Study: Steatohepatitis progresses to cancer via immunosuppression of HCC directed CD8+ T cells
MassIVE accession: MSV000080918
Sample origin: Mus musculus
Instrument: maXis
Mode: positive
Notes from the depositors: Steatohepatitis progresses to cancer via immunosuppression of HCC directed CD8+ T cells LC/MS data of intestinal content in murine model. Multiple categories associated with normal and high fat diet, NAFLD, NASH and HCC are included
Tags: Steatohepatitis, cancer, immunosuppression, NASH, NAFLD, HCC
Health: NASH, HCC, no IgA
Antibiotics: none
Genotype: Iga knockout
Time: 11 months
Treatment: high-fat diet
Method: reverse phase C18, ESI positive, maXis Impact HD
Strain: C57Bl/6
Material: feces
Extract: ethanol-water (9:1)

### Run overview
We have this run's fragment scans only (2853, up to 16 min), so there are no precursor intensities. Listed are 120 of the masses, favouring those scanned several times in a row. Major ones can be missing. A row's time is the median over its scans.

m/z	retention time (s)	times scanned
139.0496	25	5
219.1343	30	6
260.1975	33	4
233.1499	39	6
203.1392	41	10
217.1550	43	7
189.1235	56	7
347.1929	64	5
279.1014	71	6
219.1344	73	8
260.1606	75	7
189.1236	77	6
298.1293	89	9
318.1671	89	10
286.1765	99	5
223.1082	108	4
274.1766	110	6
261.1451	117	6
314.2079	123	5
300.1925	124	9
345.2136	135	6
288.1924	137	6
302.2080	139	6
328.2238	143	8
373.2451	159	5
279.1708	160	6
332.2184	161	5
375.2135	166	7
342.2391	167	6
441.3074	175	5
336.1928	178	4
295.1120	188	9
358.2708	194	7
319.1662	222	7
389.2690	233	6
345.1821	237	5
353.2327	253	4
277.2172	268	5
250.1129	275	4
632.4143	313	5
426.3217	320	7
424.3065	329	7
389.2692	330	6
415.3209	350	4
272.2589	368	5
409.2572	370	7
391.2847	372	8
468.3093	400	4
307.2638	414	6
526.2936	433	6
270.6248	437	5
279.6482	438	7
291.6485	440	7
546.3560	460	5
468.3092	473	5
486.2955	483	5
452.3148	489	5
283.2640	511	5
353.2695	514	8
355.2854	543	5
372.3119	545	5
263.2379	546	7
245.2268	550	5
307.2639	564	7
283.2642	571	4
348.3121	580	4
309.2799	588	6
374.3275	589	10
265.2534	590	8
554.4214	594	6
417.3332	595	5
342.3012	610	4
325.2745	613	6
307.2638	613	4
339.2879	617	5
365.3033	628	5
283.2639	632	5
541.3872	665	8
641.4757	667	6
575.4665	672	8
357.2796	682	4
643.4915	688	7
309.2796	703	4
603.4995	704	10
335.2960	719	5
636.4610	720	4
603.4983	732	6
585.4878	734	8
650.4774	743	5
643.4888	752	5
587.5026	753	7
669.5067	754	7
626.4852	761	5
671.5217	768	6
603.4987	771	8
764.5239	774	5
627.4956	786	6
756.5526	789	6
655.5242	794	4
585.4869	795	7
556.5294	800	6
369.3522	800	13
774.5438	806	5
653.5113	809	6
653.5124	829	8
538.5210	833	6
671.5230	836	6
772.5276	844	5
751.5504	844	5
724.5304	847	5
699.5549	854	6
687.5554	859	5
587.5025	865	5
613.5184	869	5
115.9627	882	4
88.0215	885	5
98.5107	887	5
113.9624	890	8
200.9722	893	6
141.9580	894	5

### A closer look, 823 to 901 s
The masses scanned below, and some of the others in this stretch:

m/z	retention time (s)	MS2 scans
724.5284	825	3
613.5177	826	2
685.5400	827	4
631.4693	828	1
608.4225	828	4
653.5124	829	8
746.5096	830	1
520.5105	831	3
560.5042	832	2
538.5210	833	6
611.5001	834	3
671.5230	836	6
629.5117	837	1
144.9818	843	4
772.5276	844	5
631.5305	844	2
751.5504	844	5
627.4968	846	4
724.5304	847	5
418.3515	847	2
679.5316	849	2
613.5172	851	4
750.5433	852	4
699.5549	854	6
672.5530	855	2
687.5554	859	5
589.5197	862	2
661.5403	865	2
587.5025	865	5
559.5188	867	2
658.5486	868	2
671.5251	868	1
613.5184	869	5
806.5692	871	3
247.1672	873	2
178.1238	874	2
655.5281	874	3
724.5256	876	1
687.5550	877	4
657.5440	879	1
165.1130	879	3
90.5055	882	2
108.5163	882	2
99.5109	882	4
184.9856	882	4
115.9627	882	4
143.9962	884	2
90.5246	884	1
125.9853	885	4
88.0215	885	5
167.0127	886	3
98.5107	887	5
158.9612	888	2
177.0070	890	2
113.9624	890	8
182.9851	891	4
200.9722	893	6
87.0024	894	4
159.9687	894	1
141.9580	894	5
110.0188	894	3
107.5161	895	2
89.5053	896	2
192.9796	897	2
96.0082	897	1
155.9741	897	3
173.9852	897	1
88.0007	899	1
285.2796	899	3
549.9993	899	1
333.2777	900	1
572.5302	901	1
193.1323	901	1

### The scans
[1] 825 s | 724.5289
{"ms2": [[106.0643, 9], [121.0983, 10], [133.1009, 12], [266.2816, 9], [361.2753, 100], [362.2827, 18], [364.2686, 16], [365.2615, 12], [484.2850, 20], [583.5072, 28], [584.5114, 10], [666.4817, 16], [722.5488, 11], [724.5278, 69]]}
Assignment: Ion formula C41H75NO7P+; adduct and structure open. Confidence 0.99. Class: Glycerophospholipids.
Peak formulas, by exact mass:
- 724.5278 C41H75NO7P+ precursor
- 666.4817 C38H69NO6P+ (loss of C3H6O)
- 583.5072 C39H67O3+ (loss of C2H8NO4P)
- 362.2827 C26H36N+
- 361.2753 C26H35N+•
- 133.1009 C10H13+
- 106.0643 C7H8N+

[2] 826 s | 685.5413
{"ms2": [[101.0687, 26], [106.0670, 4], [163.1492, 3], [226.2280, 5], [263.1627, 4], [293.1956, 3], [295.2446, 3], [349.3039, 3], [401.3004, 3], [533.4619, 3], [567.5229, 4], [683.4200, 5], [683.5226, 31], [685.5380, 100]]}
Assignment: Not annotated.

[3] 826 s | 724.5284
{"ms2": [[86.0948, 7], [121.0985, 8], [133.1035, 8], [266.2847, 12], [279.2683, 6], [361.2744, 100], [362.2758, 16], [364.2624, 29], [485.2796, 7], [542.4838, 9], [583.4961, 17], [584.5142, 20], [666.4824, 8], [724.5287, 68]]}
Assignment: Ion formula C41H75NO7P+; adduct and structure open. Confidence 0.97. Class: Glycerophospholipids. This scan alone may not settle the call.
Peak formulas, by exact mass:
- 724.5287 C41H75NO7P+ precursor
- 666.4824 C38H69NO6P+ (loss of C3H6O)
- 584.5142 C35H71NO3P+ (loss of C6H4O4)
- 364.2624 C25H34NO+
- 361.2744 C26H35N+•
- 279.2683 C19H35O+

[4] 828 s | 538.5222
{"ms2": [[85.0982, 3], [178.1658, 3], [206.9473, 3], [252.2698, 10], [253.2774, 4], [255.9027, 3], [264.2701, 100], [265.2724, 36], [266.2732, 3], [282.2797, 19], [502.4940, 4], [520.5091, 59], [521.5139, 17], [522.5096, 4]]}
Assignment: Cer 34:1;O2, C34H67NO3, [M+H]+ (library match).
Peak formulas, by exact mass:
- 520.5091 C34H66NO2+ (loss of H2O)
- 502.4940 C34H64NO+ (loss of 2 H2O)

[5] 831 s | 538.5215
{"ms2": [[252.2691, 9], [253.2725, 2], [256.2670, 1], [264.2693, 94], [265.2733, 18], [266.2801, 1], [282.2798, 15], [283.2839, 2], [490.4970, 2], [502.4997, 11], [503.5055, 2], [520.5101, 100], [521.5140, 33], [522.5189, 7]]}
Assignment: Lipid: Cer 18:1;O2/16:0 (C34H67NO3, [M+H]+).

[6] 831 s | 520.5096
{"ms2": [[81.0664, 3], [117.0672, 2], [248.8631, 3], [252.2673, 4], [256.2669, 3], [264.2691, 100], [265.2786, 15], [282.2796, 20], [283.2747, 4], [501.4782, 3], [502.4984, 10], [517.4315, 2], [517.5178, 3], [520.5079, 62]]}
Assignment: Elutes with scan 4, and together they fit one molecule, C34H67NO3, as [M+H]+ there and [M+H-H2O]+ here. The ion is then C34H66NO2+.

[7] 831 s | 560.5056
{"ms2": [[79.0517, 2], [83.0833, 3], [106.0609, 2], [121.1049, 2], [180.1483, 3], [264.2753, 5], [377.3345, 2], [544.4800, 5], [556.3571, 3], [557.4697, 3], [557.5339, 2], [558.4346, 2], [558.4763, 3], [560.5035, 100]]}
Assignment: Appears at about the same time as scan 4, and together they fit one molecule, C34H67NO3, as [M+H]+ there and [M+Na]+ here. Going by this scan only: Ion formula C36H66NO3+; adduct and structure open. This scan alone may not settle the call.

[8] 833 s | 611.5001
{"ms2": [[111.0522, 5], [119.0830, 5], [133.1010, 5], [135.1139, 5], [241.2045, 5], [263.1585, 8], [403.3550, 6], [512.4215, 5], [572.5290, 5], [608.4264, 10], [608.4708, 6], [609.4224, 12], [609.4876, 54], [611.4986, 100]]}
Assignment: By mass alone: 133.1010 C10H13+.

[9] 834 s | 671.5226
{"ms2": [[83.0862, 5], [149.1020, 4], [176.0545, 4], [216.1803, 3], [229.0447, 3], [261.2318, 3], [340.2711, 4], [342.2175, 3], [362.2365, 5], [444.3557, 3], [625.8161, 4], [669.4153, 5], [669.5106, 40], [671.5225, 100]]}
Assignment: Not annotated.

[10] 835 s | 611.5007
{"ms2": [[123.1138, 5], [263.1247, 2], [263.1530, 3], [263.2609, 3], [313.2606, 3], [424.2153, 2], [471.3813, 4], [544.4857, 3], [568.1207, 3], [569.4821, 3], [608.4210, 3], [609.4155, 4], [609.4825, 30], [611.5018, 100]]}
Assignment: Ion formula probably C40H67O4+. This scan alone may not settle the call.

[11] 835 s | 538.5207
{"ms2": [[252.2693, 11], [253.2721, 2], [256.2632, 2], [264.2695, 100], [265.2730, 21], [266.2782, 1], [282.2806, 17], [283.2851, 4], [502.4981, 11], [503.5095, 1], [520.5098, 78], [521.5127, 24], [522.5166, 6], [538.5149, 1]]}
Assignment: Ion formula C34H68NO3+; adduct and structure open. This scan alone may not settle the call.

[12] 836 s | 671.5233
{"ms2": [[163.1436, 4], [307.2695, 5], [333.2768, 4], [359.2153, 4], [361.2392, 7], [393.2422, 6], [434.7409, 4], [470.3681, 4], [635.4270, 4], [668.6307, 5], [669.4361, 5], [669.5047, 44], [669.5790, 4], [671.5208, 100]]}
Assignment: By mass alone: 163.1436 C7H19N2O2+.

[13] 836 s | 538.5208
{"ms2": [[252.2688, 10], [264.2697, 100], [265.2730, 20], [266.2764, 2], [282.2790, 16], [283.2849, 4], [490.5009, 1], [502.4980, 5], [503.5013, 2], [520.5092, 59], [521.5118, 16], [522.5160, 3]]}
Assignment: C34H67NO3, seen as [M+H]+: Cer 34:1;O2.
Peak formulas, by exact mass:
- 520.5092 C34H66NO2+ (loss of H2O)
- 502.4980 C34H64NO+ (loss of 2 H2O)
- 282.2790 C18H36NO+
- 252.2688 C17H34N+

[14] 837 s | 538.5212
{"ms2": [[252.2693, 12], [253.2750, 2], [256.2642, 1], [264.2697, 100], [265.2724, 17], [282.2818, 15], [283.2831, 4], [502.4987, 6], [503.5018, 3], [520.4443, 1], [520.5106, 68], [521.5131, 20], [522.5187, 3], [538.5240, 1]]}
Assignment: Ion formula C34H68NO3+; adduct and structure open. This scan alone may not settle the call.

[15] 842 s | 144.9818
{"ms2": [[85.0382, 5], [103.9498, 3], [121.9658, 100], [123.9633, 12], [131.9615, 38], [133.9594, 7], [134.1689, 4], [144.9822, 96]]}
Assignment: Likely inorganic or metal-containing ion. Confidence 0.80.

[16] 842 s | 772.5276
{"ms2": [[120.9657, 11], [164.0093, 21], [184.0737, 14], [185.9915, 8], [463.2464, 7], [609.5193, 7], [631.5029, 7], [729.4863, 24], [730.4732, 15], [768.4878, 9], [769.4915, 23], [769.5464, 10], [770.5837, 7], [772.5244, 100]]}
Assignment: Ion formula probably C43H76NNaO7P+. This ion alone may not settle the call.

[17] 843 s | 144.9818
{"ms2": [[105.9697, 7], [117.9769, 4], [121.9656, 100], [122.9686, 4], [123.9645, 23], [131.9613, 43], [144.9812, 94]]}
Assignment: Likely inorganic or metal-containing ion. Confidence 0.80.

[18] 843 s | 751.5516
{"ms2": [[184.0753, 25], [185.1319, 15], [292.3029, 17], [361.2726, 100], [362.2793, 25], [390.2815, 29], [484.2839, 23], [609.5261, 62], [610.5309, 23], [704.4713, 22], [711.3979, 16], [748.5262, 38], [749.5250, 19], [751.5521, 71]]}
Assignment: Ion formula probably C43H77NO7P+. What was isolated is the M+1 isotope of that ion.

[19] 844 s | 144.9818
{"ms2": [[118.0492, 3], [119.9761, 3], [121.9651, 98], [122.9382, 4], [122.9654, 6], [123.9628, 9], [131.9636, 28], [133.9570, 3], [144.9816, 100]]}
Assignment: Likely inorganic or metal-containing ion. Confidence 0.80.

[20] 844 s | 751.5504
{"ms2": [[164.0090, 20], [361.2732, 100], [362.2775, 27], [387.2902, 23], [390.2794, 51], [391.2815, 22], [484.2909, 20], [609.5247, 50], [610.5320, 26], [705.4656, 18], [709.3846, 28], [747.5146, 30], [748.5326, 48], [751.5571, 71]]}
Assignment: Ion formula probably C43H77NO7P+. What was isolated is the M+1 isotope of that ion. Confidence 0.82.

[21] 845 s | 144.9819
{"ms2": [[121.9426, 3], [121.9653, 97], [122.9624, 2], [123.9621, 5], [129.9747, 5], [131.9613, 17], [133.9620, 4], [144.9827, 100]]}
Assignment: Likely inorganic or metal-containing ion. Confidence 0.80.

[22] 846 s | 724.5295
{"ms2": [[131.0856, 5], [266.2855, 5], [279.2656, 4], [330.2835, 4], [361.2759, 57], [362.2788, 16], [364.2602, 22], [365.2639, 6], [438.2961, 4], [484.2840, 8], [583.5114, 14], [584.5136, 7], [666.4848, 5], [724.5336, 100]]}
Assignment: By mass alone: 131.0856 C10H11+.

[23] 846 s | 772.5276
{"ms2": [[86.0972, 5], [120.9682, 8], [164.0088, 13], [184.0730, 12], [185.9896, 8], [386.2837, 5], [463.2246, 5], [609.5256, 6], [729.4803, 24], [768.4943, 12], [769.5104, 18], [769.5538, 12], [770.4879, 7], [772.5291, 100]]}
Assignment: Not annotated.

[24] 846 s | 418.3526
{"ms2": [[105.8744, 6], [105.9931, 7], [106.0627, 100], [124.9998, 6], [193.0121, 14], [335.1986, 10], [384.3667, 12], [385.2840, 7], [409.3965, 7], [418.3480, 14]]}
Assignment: Ranked ion formulas (unconfirmed): C23H48NO5+ 0.47.

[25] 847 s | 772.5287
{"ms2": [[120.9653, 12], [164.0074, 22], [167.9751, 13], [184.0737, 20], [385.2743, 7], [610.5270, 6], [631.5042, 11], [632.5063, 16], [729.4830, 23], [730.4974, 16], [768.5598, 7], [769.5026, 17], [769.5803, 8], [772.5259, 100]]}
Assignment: Ion formula probably C43H76NNaO7P+. This ion alone may not settle the call.

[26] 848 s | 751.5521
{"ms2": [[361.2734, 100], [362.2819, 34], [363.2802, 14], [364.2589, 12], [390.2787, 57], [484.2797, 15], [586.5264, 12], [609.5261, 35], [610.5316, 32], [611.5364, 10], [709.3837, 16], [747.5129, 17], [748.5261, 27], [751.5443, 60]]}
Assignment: Ion formula probably C43H77NO7P+. What was isolated is the M+1 isotope of that ion. Confidence 0.52.

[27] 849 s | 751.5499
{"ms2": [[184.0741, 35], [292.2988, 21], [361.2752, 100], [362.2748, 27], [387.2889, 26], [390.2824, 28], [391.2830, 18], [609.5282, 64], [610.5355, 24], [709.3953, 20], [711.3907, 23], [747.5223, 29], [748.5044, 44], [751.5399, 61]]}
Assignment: Ion formula probably C43H77NO7P+. What was isolated is the M+1 isotope of that ion.

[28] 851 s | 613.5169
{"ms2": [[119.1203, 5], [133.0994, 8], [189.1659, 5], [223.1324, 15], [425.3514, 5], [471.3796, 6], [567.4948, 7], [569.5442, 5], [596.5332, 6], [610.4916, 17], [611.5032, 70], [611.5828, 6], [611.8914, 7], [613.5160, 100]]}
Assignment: Ion formula probably C40H69O4+. This scan alone may not settle the call.

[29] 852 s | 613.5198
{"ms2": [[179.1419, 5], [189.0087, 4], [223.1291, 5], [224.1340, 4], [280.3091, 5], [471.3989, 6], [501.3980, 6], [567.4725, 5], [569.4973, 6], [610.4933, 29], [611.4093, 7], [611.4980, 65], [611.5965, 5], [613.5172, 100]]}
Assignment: Ion formula probably C40H69O4+. This scan alone may not settle the call.

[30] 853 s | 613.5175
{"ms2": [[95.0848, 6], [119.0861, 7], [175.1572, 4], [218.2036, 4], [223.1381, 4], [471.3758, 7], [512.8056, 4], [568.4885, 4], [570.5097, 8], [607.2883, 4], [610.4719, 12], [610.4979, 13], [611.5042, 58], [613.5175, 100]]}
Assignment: Ion formula probably C40H69O4+. This scan alone may not settle the call.

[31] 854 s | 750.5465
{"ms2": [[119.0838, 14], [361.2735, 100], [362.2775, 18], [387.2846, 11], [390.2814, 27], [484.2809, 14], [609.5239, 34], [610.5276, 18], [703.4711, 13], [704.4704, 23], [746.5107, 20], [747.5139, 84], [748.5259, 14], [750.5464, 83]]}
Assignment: Neutral losses: C2H8NO4P to 609.5239. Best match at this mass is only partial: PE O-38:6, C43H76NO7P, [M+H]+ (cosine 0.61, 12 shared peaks).

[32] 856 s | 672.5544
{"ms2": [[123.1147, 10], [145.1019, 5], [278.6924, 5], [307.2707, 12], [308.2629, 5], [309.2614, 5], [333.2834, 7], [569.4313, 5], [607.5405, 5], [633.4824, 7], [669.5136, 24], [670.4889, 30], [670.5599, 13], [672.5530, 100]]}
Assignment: Ion formula probably C40H75NNaO5+. This ion alone may not settle the call.

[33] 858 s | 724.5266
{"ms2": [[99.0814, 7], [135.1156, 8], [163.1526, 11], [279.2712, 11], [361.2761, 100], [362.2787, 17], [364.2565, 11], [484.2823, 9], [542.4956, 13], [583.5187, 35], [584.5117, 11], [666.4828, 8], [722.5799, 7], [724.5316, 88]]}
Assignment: By mass alone: 135.1156 C10H15+. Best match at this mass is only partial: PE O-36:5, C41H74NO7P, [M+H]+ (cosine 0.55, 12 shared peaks).

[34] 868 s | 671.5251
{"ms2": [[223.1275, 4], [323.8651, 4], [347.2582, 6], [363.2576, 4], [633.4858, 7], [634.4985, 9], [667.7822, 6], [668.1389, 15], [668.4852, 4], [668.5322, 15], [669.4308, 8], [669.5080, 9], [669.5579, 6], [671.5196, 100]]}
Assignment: Unassigned.

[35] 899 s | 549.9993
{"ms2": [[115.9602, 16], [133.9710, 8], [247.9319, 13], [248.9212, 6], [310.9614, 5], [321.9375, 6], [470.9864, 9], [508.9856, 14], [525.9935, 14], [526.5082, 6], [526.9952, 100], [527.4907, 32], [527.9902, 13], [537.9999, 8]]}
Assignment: Likely inorganic or metal-containing ion. Confidence 0.65.

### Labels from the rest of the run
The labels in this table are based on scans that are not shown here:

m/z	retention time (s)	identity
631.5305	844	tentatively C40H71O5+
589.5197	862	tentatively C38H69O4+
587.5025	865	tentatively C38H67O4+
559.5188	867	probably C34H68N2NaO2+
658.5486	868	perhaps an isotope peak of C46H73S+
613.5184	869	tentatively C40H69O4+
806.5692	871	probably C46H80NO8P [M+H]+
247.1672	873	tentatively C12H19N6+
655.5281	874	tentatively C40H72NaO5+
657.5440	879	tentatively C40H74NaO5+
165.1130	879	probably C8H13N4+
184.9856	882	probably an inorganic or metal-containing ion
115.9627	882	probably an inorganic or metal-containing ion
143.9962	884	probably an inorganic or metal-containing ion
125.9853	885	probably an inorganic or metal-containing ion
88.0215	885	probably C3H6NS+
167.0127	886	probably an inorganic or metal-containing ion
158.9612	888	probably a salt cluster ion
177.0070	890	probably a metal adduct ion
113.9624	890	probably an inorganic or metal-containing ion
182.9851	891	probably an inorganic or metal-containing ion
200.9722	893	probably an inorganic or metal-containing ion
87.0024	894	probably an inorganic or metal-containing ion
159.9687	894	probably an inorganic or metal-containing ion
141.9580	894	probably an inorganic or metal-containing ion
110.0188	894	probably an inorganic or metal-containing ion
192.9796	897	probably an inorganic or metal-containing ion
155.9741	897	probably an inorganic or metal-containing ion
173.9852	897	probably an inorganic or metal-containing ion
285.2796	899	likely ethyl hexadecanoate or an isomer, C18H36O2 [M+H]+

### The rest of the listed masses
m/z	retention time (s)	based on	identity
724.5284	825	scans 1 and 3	C41H75NO7P+
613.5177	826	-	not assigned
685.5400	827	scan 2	not assigned
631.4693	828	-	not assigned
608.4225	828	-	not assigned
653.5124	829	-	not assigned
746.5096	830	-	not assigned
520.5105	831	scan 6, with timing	probably [M+H-H2O]+ of the molecule that gives 538.5210 (putatively Cer 34:1;O2)
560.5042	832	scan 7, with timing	probably C36H66NO3+, though it may just be [M+Na]+ of the molecule that gives 538.5210 (putatively Cer 34:1;O2)
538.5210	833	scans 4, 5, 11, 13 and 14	putatively Cer 34:1;O2, C34H67NO3 [M+H]+
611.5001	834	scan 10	tentatively C40H67O4+
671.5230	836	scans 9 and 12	not assigned
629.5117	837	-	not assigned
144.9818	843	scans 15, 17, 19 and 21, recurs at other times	probably an inorganic or metal-containing ion (perhaps background, or a peak's tail)
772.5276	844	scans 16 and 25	tentatively C43H76NNaO7P+
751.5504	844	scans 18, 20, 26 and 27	perhaps an isotope peak of C43H77NO7P+
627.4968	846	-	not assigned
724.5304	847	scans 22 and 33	not assigned
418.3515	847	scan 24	not assigned
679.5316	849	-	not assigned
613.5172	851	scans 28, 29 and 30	tentatively C40H69O4+
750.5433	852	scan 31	not assigned
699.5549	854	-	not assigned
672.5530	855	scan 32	tentatively C40H75NNaO5+
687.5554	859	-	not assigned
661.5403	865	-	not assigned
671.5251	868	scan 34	not assigned
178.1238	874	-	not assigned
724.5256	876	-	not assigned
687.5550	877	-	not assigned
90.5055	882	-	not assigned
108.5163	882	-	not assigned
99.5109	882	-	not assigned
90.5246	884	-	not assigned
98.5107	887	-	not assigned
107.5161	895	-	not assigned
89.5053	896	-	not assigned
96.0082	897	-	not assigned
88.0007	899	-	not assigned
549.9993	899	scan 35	probably an inorganic or metal-containing ion
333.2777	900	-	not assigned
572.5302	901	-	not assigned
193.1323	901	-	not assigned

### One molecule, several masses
- At 833 s, 2 masses probably come from one molecule, putatively Cer 34:1;O2 (C34H67NO3): 538.5210 [M+H]+ and 520.5105 [M+H-H2O]+.